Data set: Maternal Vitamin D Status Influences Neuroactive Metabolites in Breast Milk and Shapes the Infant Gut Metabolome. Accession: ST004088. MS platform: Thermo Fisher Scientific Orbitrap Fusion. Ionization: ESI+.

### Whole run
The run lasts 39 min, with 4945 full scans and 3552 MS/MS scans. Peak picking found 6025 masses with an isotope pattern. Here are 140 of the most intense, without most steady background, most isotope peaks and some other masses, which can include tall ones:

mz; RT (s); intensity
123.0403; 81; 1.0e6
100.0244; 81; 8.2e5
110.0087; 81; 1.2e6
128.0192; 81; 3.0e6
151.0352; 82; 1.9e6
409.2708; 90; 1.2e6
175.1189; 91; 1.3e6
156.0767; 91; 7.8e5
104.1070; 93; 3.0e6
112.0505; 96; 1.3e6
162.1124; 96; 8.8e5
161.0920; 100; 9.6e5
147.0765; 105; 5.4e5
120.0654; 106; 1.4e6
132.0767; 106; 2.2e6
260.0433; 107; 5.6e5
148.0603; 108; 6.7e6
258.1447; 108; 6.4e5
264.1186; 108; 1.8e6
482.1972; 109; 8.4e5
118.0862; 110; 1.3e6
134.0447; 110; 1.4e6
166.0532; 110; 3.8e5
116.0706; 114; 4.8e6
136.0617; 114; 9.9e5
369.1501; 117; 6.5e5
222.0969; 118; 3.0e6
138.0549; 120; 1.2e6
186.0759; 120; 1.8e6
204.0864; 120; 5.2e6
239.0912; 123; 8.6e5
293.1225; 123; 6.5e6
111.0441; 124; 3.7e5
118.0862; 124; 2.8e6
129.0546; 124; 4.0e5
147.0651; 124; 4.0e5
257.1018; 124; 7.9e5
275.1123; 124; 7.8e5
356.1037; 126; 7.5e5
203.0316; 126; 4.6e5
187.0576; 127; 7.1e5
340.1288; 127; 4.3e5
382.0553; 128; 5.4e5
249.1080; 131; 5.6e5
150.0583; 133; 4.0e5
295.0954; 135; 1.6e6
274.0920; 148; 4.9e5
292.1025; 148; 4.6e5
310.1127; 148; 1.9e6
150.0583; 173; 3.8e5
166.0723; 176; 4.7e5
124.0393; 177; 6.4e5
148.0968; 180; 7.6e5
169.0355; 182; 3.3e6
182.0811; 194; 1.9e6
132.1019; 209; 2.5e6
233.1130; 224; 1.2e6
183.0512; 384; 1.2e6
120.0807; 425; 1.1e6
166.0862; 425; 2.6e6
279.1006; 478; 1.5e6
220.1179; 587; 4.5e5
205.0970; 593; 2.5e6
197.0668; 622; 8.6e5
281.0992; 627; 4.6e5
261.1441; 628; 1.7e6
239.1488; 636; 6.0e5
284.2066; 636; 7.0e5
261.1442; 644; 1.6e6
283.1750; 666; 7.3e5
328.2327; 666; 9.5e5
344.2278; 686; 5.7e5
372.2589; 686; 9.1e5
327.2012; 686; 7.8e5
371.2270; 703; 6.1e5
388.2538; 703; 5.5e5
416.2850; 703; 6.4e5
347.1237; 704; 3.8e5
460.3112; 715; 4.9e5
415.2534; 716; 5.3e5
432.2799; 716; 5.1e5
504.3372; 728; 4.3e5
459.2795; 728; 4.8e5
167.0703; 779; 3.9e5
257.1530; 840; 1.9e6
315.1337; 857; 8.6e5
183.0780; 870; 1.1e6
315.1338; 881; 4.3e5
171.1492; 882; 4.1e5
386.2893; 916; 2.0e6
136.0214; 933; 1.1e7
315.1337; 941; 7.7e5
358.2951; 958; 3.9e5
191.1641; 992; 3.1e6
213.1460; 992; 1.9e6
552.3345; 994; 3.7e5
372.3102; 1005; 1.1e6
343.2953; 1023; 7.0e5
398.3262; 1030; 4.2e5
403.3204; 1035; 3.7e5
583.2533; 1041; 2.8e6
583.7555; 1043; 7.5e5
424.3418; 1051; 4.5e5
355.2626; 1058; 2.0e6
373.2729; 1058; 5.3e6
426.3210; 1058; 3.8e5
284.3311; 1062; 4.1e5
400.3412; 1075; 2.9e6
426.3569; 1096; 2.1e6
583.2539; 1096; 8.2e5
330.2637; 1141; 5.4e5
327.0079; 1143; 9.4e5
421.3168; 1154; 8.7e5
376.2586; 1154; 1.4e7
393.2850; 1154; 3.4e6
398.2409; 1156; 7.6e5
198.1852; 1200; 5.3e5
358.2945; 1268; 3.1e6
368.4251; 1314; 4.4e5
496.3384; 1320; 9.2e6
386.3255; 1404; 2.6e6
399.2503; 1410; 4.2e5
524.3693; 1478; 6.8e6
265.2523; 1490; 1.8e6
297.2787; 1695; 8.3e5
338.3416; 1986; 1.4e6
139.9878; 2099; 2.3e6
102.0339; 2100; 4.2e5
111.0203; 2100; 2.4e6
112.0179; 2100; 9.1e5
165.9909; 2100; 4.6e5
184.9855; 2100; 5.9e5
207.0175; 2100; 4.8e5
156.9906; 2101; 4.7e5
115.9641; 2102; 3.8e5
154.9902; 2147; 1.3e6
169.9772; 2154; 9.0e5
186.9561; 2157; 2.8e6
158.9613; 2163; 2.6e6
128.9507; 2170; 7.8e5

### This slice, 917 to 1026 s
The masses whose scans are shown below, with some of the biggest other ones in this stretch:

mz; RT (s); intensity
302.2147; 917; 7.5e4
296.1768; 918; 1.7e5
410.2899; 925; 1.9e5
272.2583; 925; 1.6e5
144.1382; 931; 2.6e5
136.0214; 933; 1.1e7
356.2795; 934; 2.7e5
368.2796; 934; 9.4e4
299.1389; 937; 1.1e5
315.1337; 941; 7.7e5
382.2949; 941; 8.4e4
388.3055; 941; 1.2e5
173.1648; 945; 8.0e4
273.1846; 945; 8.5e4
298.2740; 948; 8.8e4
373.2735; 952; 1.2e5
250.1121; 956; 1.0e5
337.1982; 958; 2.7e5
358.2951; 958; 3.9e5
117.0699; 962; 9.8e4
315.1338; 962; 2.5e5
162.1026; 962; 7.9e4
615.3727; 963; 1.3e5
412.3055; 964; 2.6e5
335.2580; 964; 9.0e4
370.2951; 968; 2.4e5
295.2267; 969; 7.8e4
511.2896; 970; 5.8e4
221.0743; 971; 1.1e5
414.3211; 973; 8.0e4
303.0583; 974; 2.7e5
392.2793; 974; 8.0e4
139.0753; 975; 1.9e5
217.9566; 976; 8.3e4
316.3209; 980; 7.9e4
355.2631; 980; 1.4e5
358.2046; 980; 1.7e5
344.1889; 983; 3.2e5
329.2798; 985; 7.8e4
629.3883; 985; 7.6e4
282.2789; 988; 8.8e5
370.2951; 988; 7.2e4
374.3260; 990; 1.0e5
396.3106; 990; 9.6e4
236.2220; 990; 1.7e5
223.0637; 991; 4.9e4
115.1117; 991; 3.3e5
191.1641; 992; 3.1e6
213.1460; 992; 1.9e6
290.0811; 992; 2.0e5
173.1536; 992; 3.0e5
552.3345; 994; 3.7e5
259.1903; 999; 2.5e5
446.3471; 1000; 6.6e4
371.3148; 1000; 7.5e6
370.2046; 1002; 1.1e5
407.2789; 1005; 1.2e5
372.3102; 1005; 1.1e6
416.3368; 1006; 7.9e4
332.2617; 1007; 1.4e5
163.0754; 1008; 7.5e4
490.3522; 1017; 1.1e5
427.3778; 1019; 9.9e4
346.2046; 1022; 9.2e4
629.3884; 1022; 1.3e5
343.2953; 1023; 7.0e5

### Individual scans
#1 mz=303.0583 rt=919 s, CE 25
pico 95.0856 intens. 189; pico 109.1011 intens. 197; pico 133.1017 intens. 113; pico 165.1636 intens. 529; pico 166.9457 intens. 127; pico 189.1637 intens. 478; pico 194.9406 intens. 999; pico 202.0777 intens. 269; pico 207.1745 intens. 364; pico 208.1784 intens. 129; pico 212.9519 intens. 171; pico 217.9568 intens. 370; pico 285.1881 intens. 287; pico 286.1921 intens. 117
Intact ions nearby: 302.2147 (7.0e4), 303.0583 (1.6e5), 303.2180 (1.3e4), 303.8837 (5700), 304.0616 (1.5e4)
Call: Reads as inorganic or metal-containing ion. This scan alone may not settle the call.

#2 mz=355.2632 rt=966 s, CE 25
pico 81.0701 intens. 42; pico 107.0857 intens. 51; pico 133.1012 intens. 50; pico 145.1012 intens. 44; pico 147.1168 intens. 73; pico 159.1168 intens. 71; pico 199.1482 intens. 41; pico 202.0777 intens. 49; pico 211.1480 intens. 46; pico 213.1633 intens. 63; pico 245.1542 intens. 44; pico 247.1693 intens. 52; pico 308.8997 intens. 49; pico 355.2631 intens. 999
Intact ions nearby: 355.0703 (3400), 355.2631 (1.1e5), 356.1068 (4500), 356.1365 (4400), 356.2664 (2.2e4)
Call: Composition C24H35O2+; not identified further. Likely class: Steroids and steroid derivatives.
Annotated peaks:
- 81.0701 C6H9+
- 107.0857 C8H11+
- 133.1012 C10H13+
- 145.1012 C11H13+
- 147.1168 C11H15+
- 159.1168 C12H15+
- 199.1482 C15H19+
- 211.1480 C16H19+
- 213.1633 C16H21+
- 245.1542 C16H21O2+
- 247.1693 C16H23O2+
- 355.2631 precursor

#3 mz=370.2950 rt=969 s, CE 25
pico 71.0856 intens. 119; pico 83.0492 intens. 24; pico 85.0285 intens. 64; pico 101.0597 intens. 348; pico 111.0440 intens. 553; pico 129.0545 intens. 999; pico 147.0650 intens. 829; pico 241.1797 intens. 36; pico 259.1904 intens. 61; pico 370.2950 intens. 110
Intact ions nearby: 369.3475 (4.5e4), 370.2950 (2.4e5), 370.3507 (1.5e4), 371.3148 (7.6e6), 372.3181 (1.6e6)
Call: Composition C21H40NO4+; not identified further. Likely class: Fatty Acyls.
Annotated peaks:
- 71.0856 C5H11+
- 85.0285 C4H5O2+
- 101.0597 C5H9O2+
- 111.0440 C6H7O2+
- 129.0545 C6H9O3+
- 147.0650 C6H11O4+
- 259.1904 C14H27O4+
- 370.2950 precursor

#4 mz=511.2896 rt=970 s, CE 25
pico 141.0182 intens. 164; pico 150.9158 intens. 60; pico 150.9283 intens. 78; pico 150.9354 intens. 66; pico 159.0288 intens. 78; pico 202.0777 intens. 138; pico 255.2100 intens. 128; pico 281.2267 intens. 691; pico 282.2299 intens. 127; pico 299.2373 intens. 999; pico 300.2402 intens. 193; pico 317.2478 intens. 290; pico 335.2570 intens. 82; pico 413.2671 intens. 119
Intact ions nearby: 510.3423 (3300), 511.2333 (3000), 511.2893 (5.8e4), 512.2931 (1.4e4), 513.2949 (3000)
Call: Best ion formula, uncertain: C27H43O9+.
Annotated peaks:
- 141.0182 C6H5O4+
- 159.0288 C6H7O5+
- 255.2100 C19H27+
- 281.2267 C21H29+
- 299.2373 C21H31O+
- 317.2478 C21H33O2+
- 335.2570 C21H35O3+
- 413.2671 C26H37O4+

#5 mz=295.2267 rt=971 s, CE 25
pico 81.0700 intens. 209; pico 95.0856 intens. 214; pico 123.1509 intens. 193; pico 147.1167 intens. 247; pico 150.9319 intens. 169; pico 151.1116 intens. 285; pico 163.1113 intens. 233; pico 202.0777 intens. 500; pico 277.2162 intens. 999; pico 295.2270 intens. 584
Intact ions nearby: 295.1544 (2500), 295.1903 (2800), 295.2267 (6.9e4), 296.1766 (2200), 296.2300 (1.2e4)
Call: Composition C18H31O3+; not identified further.
Annotated peaks:
- 81.0700 C6H9+
- 95.0856 C7H11+
- 147.1167 C11H15+
- 151.1116 C10H15O+
- 163.1113 C11H15O+
- 277.2162 C18H29O2+
- 295.2270 precursor

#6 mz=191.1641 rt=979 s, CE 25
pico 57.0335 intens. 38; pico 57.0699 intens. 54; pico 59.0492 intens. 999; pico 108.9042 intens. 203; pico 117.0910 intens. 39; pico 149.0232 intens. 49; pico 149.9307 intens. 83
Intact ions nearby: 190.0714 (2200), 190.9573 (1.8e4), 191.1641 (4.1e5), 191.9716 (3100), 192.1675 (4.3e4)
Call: Ion C10H23O3+, likely [M+H]+ of C10H22O3; structure open. Likely class: Organooxygen compounds.
Chance of each structure for C10H22O3 [M+H]+:
- 19% 1-(1-butoxypropan-2-yloxy)propan-2-ol, CCCCOCC(C)OCC(C)O
- 3% 2-(2-butoxypropoxy)propan-1-ol, CCCCOC(C)COC(C)CO
- 78% other
Annotated peaks:
- 57.0699 C4H9+
- 59.0492 C3H7O+

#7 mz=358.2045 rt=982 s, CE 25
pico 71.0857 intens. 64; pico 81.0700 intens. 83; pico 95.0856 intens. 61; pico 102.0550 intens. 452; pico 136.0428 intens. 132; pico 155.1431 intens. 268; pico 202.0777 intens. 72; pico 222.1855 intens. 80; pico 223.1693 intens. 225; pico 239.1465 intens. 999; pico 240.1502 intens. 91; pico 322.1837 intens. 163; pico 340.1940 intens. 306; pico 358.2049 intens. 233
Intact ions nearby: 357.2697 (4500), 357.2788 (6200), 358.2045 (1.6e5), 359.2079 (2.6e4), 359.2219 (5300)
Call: Best ion formula, uncertain: C18H32NO4S+.
Annotated peaks:
- 71.0857 C5H11+
- 81.0700 C6H9+
- 95.0856 C7H11+
- 102.0550 C4H8NO2+
- 136.0428 C4H10NO2S+
- 155.1431 C10H19O+
- 222.1855 C14H24NO+
- 223.1693 C14H23O2+
- 239.1465 C14H23OS+
- 322.1837 C18H28NO2S+
- 340.1940 C18H30NO3S+
- 358.2049 precursor

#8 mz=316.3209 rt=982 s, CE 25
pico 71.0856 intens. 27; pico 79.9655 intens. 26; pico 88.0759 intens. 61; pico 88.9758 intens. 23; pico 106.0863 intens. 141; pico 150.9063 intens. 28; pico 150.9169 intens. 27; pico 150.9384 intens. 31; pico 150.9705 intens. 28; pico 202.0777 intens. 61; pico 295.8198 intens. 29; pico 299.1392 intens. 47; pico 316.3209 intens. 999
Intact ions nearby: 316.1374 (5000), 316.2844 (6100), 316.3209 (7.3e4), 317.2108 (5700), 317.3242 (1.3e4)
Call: Best ion formula, uncertain: C19H42NO2+.

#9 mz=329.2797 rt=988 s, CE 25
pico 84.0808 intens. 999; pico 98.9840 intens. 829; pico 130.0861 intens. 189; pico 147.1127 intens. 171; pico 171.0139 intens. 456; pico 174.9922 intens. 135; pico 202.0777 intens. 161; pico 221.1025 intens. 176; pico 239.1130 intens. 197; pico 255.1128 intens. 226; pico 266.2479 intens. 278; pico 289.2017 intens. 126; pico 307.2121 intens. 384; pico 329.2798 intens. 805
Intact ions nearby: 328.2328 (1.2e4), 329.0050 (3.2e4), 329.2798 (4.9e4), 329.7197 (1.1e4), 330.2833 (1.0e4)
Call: Ion C18H37N2O3+, likely [M+H]+ of C18H36N2O3; structure open. Some main peaks are unassigned, so the spectrum may be mixed. The spectrum may be mixed.

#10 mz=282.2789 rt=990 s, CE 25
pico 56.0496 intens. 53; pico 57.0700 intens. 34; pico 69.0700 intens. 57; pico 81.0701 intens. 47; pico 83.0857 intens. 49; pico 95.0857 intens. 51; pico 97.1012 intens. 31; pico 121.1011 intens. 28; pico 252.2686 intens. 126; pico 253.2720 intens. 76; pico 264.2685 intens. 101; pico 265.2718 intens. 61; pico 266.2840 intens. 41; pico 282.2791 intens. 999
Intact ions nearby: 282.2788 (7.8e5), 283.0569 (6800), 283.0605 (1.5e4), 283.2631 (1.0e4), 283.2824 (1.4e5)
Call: Composition C18H36NO+; not identified further.
Annotated peaks:
- 56.0496 C3H6N+
- 57.0700 C4H9+
- 69.0700 C5H9+
- 81.0701 C6H9+
- 83.0857 C6H11+
- 95.0857 C7H11+
- 97.1012 C7H13+
- 121.1011 C9H13+
- 252.2686 C17H34N+
- 264.2685 C18H34N+
- 282.2791 precursor

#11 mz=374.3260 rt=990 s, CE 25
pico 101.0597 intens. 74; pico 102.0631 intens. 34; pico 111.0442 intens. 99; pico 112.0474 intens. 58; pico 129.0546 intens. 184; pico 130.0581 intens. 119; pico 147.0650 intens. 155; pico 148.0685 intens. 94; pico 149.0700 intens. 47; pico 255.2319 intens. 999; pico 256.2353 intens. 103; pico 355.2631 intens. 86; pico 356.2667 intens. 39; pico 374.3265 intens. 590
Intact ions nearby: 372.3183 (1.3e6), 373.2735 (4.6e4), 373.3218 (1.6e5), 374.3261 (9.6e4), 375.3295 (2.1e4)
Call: Best ion formula, uncertain: C21H44NO4+.
Annotated peaks:
- 101.0597 C5H9O2+
- 111.0442 C6H7O2+
- 129.0546 C6H9O3+
- 147.0650 C6H11O4+
- 255.2319 C16H31O2+
- 374.3265 precursor

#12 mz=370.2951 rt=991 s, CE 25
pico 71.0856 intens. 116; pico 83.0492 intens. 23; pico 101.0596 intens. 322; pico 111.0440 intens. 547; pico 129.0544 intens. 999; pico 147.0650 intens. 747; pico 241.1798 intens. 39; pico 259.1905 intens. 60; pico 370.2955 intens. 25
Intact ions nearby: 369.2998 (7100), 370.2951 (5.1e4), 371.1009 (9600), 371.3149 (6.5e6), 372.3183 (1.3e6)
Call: Composition C21H40NO4+; not identified further. Likely class: Fatty Acyls.
Annotated peaks:
- 71.0856 C5H11+
- 101.0596 C5H9O2+
- 111.0440 C6H7O2+
- 129.0544 C6H9O3+
- 147.0650 C6H11O4+
- 259.1905 C14H27O4+
- 370.2955 precursor

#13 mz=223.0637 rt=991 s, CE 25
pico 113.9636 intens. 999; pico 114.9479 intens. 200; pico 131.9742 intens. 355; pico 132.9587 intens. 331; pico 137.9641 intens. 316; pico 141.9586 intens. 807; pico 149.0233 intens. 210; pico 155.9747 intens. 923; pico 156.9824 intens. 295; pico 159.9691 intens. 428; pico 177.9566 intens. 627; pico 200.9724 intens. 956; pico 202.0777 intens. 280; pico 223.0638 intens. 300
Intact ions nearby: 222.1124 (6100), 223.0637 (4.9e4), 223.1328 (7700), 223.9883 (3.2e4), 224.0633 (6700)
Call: Reads as inorganic or metal-containing ion.

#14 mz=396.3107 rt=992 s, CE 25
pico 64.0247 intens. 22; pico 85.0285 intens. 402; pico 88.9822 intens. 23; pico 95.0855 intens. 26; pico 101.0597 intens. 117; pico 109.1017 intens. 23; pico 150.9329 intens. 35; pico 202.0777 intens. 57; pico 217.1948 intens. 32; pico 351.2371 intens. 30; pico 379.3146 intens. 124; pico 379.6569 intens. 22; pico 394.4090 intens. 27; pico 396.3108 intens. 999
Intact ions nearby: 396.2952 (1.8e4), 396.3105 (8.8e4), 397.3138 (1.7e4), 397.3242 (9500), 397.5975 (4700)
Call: Best ion formula, uncertain: C23H42NO4+.
Annotated peaks:
- 85.0285 C4H5O2+
- 95.0855 C7H11+
- 101.0597 C5H9O2+
- 109.1017 C8H13+
- 217.1948 C16H25+
- 396.3108 precursor

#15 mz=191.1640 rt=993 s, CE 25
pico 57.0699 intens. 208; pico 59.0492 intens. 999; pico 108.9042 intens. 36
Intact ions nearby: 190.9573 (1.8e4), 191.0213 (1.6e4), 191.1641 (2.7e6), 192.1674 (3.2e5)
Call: Ion C10H23O3+, likely [M+H]+ of C10H22O3; structure open. Likely class: Organooxygen compounds.
Chance of each structure for C10H22O3 [M+H]+:
- 24% 1-(1-butoxypropan-2-yloxy)propan-2-ol, CCCCOCC(C)OCC(C)O
- 5% 2-(2-butoxypropoxy)propan-1-ol, CCCCOC(C)COC(C)CO
- 3% 3-(3-butoxypropoxy)propan-1-ol, CCCCOCCCOCCCO (in silico)
- 68% other
Annotated peaks:
- 57.0699 C4H9+
- 59.0492 C3H7O+

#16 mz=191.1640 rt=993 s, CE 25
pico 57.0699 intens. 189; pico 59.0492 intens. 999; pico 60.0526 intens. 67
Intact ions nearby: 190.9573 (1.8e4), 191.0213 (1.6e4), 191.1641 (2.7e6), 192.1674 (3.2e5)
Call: Ion C10H23O3+, likely [M+H]+ of C10H22O3; structure open. Likely class: Organooxygen compounds.
Chance of each structure for C10H22O3 [M+H]+:
- 24% 1-(1-butoxypropan-2-yloxy)propan-2-ol, CCCCOCC(C)OCC(C)O
- 5% 2-(2-butoxypropoxy)propan-1-ol, CCCCOC(C)COC(C)CO
- 3% 3-(3-butoxypropoxy)propan-1-ol, CCCCOCCCOCCCO (in silico)
- 68% other
Annotated peaks:
- 57.0699 C4H9+
- 59.0492 C3H7O+

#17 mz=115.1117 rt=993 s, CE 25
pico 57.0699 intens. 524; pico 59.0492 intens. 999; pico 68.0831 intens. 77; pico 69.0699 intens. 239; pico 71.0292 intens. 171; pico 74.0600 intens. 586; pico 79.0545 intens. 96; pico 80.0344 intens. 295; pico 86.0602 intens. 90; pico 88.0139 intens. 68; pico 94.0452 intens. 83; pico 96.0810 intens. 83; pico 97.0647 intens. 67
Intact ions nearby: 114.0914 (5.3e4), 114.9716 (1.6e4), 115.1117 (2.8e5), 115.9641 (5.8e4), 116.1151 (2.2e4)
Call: Ion C7H15O+, likely [M+H]+ of C7H14O; structure open.
Annotated peaks:
- 57.0699 C4H9+
- 59.0492 C3H7O+
- 69.0699 C5H9+

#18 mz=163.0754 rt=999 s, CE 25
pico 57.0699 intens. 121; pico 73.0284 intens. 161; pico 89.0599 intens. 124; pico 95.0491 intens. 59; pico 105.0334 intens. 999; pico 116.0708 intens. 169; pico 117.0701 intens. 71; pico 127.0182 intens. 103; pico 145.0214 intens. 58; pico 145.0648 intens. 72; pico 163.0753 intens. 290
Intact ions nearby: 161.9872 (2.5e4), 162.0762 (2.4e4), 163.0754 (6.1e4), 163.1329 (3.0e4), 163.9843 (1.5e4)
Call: Composition C10H11O2+; not identified further.
Annotated peaks:
- 73.0284 C3H5O2+
- 95.0491 C6H7O+
- 105.0334 C7H5O+
- 117.0701 C9H9+
- 145.0648 C10H9O+
- 163.0753 precursor

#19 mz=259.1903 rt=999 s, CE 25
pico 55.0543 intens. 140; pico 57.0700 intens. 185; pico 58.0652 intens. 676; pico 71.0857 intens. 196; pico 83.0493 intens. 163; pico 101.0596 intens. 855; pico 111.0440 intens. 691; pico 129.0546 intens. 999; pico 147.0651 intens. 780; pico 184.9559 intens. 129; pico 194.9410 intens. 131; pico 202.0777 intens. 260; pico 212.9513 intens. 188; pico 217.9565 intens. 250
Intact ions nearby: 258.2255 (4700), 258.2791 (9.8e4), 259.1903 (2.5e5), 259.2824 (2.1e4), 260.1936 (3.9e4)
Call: Ion C14H27O4+, likely [M+H]+ of C14H26O4; structure open.
Chance of each structure for C14H26O4 [M+H]+:
- 11% Mono(2-ethylhexyl) adipate, CCCCC(CC)COC(=O)CCCCC(=O)O
- 6% Diisobutyl adipate, CC(C)COC(=O)CCCCC(=O)OCC(C)C
- 4% dibutyladipate, CCCCOC(=O)CCCCC(=O)OCCCC
- 79% other
Annotated peaks:
- 55.0543 C4H7+
- 57.0700 C4H9+
- 71.0857 C5H11+
- 83.0493 C5H7O+
- 101.0596 C5H9O2+
- 111.0440 C6H7O2+
- 129.0546 C6H9O3+
- 147.0651 C6H11O4+

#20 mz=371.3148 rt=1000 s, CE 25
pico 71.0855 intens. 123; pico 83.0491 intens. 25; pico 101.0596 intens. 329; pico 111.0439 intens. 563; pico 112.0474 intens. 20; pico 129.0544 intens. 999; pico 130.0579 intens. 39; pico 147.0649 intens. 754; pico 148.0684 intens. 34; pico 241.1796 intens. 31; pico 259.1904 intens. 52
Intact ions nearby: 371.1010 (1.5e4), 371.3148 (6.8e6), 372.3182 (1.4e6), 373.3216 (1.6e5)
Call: Neutral formula C22H42O4 ([M+H]+); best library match Di(2-ethylhexyl) adipate, SMILES C(=O)(CCCCC(=O)OCC(CC)CCCC)OCC(CC)CCCC. Compound class: Fatty Acyls.
Annotated peaks:
- 71.0855 C5H11+
- 83.0491 C5H7O+
- 101.0596 C5H9O2+
- 111.0439 C6H7O2+
- 129.0544 C6H9O3+
- 147.0649 C6H11O4+
- 241.1796 C14H25O3+ (*C(=O)CCCCC(=O)OCC(CC)CCCC)
- 259.1904 C14H27O4+ (*OC(=O)CCCCC(=O)OCC(CC)CCCC)

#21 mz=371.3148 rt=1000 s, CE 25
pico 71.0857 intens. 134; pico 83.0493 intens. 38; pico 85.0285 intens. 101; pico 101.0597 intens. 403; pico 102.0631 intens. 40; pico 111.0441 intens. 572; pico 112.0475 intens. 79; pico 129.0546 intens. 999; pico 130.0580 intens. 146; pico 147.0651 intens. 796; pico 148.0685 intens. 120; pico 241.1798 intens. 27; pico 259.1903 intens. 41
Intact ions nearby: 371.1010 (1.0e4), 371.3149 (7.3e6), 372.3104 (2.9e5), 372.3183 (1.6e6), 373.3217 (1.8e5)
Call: Level 3: C22H42O4 | [M+H]+ | Di(2-ethylhexyl) adipate or isomer | O=C(CCCCC(=O)OCC(CC)CCCC)OCC(CC)CCCC.
Annotated peaks:
- 71.0857 C5H11+
- 83.0493 C5H7O+
- 101.0597 C5H9O2+
- 111.0441 C6H7O2+
- 129.0546 C6H9O3+
- 147.0651 C6H11O4+
- 241.1798 C14H25O3+
- 259.1903 C14H27O4+

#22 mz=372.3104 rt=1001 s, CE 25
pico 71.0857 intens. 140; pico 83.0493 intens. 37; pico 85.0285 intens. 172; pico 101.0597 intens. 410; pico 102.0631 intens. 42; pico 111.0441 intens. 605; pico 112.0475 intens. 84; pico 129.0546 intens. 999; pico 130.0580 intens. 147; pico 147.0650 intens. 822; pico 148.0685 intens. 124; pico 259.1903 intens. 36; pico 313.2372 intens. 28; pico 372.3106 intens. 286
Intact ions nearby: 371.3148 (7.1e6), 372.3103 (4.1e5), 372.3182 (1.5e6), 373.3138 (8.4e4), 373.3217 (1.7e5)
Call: Composition C21H42NO4+; not identified further.
Chance of each structure for C21H38O4 [M+NH4]+:
- 13% 6-O-cycloheptyl 1-O-octyl hexanedioate, CCCCCCCCOC(=O)CCCCC(=O)OC1CCCCCC1
- 87% other
Annotated peaks:
- 71.0857 C5H11+
- 85.0285 C4H5O2+
- 101.0597 C5H9O2+
- 111.0441 C6H7O2+
- 129.0546 C6H9O3+
- 147.0650 C6H11O4+
- 372.3106 precursor

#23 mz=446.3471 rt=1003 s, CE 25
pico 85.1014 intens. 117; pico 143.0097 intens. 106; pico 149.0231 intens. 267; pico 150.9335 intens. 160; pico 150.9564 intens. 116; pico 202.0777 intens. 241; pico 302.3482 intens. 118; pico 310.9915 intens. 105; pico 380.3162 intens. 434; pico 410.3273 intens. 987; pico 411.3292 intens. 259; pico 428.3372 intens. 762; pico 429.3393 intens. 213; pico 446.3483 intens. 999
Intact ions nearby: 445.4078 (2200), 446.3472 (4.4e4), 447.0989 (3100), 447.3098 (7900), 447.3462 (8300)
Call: Best ion formula, uncertain: C24H48NO6+.
Annotated peaks:
- 85.1014 C6H13+
- 149.0231 C8H5O3+
- 380.3162 C23H42NO3+
- 410.3273 C24H44NO4+
- 428.3372 C24H46NO5+
- 446.3483 precursor

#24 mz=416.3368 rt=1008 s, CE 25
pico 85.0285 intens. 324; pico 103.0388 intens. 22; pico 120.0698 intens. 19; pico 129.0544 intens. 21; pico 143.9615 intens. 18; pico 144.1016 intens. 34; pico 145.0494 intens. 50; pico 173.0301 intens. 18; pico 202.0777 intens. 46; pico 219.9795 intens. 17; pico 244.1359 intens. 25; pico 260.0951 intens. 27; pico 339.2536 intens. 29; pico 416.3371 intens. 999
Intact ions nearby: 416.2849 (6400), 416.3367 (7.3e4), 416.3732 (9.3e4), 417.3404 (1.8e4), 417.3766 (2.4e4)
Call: Tentatively the lipid CAR 16:0;O (C23H45NO5, [M+H]+). The spectrum may be mixed.
Annotated peaks:
- 85.0285 C4H5O2+
- 103.0388 C4H7O3+
- 129.0544 C6H9O3+
- 144.1016 C7H14NO2+
- 145.0494 C6H9O4+
- 339.2536 C20H35O4+
- 416.3371 precursor

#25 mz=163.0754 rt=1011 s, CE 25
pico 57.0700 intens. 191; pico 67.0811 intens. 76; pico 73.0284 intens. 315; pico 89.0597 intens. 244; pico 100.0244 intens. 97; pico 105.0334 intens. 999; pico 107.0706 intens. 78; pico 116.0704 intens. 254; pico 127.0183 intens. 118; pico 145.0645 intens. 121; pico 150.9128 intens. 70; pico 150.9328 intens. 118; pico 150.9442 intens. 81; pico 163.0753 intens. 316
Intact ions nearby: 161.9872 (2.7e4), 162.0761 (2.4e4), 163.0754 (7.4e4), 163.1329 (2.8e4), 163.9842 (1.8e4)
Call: Composition C10H11O2+; not identified further.
Chance of each structure for C10H10O2 [M+H]+:
- 47% Benzoylacetone, CC(=O)CC(=O)c1ccccc1
- 10% Allyl benzoate, C=CCOC(=O)c1ccccc1
- 43% other
Annotated peaks:
- 73.0284 C3H5O2+
- 105.0334 C7H5O+
- 145.0645 C10H9O+
- 163.0753 precursor

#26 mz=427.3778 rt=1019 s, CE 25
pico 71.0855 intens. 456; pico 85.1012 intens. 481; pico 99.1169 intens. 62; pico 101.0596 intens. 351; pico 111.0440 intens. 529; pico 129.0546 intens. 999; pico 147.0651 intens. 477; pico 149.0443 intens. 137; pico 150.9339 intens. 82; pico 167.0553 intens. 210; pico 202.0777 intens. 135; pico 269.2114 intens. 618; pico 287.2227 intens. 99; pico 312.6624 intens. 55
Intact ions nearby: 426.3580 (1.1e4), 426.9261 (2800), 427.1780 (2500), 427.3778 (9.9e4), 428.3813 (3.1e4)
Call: Ion C26H51O4+, likely [M+H]+ of C26H50O4; structure open. Likely class: Fatty Acyls.
Chance of each structure for C26H50O4 [M+H]+:
- 21% bis(8-methylnonyl) hexanedioate, CC(C)CCCCCCCOC(=O)CCCCC(=O)OCCCCCCCC(C)C
- 5% didecyl hexanedioate, CCCCCCCCCCOC(=O)CCCCC(=O)OCCCCCCCCCC
- 4% CC(C)CCCC(C)CCOC(=O)CCCCC(=O)OCCC(C)CCCC(C)C (in silico)
- 4% bis(5-methyl-2-propan-2-ylhexyl) hexanedioate, CC(C)CCC(COC(=O)CCCCC(=O)OCC(CCC(C)C)C(C)C)C(C)C
- 4% bis(2-ethyloctyl) hexanedioate, CCCCCCC(CC)COC(=O)CCCCC(=O)OCC(CC)CCCCCC
- 62% other
Annotated peaks:
- 71.0855 C5H11+
- 85.1012 C6H13+
- 99.1169 C7H15+
- 101.0596 C5H9O2+
- 111.0440 C6H7O2+
- 129.0546 C6H9O3+
- 147.0651 C6H11O4+
- 269.2114 C16H29O3+

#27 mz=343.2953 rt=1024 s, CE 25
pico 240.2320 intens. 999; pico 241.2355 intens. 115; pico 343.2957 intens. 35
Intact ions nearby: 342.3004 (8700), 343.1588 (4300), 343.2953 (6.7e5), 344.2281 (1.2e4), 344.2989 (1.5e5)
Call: Composition C19H39N2O3+; not identified further. Likely class: Carboxylic acids and derivatives.
Annotated peaks:
- 240.2320 C15H30NO+
- 343.2957 precursor

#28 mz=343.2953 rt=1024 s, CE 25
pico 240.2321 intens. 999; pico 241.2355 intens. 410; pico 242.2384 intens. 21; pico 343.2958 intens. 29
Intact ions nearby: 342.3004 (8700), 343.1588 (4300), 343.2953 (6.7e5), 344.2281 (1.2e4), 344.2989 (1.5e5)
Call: Composition C19H39N2O3+; not identified further. Likely class: Carboxylic acids and derivatives.
Annotated peaks:
- 240.2321 C15H30NO+
- 343.2958 precursor

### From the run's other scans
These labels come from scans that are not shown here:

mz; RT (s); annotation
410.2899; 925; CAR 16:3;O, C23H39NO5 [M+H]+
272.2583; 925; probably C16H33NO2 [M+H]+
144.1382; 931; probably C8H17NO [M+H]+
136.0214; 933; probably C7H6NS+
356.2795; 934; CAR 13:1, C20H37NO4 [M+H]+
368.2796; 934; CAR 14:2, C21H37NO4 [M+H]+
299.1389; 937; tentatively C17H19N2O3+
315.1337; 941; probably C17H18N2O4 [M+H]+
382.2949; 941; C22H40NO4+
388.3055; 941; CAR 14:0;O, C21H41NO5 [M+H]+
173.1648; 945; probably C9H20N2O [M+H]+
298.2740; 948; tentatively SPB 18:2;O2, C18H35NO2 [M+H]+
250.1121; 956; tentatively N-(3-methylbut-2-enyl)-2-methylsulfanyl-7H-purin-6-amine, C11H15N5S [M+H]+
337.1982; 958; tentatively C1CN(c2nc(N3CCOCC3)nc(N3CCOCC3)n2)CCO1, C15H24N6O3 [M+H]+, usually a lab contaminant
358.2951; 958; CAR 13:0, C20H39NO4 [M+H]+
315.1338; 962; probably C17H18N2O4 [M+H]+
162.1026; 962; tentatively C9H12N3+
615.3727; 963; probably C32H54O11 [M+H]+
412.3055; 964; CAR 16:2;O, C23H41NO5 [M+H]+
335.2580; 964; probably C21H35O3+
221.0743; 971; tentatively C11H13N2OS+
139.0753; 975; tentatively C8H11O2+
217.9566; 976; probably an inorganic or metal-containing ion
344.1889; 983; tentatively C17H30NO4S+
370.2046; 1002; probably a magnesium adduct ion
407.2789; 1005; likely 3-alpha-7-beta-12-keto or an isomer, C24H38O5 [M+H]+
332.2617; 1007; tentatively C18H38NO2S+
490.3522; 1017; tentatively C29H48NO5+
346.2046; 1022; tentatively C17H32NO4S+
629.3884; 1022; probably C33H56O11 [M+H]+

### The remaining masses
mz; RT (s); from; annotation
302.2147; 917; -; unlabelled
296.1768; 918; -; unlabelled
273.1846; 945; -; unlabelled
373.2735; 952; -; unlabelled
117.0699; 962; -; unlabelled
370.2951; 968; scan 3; C21H40NO4+
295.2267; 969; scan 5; C18H31O3+
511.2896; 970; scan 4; tentatively C27H43O9+
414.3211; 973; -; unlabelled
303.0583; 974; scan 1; probably an inorganic or metal-containing ion
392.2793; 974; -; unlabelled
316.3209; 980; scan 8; tentatively C19H42NO2+
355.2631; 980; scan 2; C24H35O2+
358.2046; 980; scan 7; tentatively C18H32NO4S+
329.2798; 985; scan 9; probably C18H36N2O3 [M+H]+ (the spectrum may be mixed)
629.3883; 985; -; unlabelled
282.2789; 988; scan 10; C18H36NO+
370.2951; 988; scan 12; C21H40NO4+
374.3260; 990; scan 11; tentatively C21H44NO4+
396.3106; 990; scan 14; tentatively C23H42NO4+
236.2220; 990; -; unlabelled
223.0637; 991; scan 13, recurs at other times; probably an inorganic or metal-containing ion (perhaps background, or a peak's tail)
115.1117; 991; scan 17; probably C7H14O [M+H]+
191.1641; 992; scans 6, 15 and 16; probably C10H22O3 [M+H]+
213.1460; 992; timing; probably [M+Na]+ of the molecule that gives 191.1641 (C10H22O3)
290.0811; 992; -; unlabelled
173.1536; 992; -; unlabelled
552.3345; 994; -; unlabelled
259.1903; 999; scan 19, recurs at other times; probably C14H26O4 [M+H]+ (perhaps background, or a peak's tail)
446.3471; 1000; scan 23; tentatively C24H48NO6+
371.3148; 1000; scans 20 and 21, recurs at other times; putatively Di(2-ethylhexyl) adipate, C22H42O4 [M+H]+, usually a lab contaminant (perhaps background, or a peak's tail)
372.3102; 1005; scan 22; C21H42NO4+
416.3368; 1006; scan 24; tentatively CAR 16:0;O, C23H45NO5 [M+H]+ (the spectrum may be mixed)
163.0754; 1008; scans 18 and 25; C10H11O2+
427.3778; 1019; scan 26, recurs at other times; probably C26H50O4 [M+H]+ (perhaps background, or a peak's tail)
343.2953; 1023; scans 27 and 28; C19H39N2O3+

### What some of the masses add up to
- At 992 s, 2 masses probably come from one molecule, C10H22O3: 191.1641 [M+H]+ and 213.1460 [M+Na]+.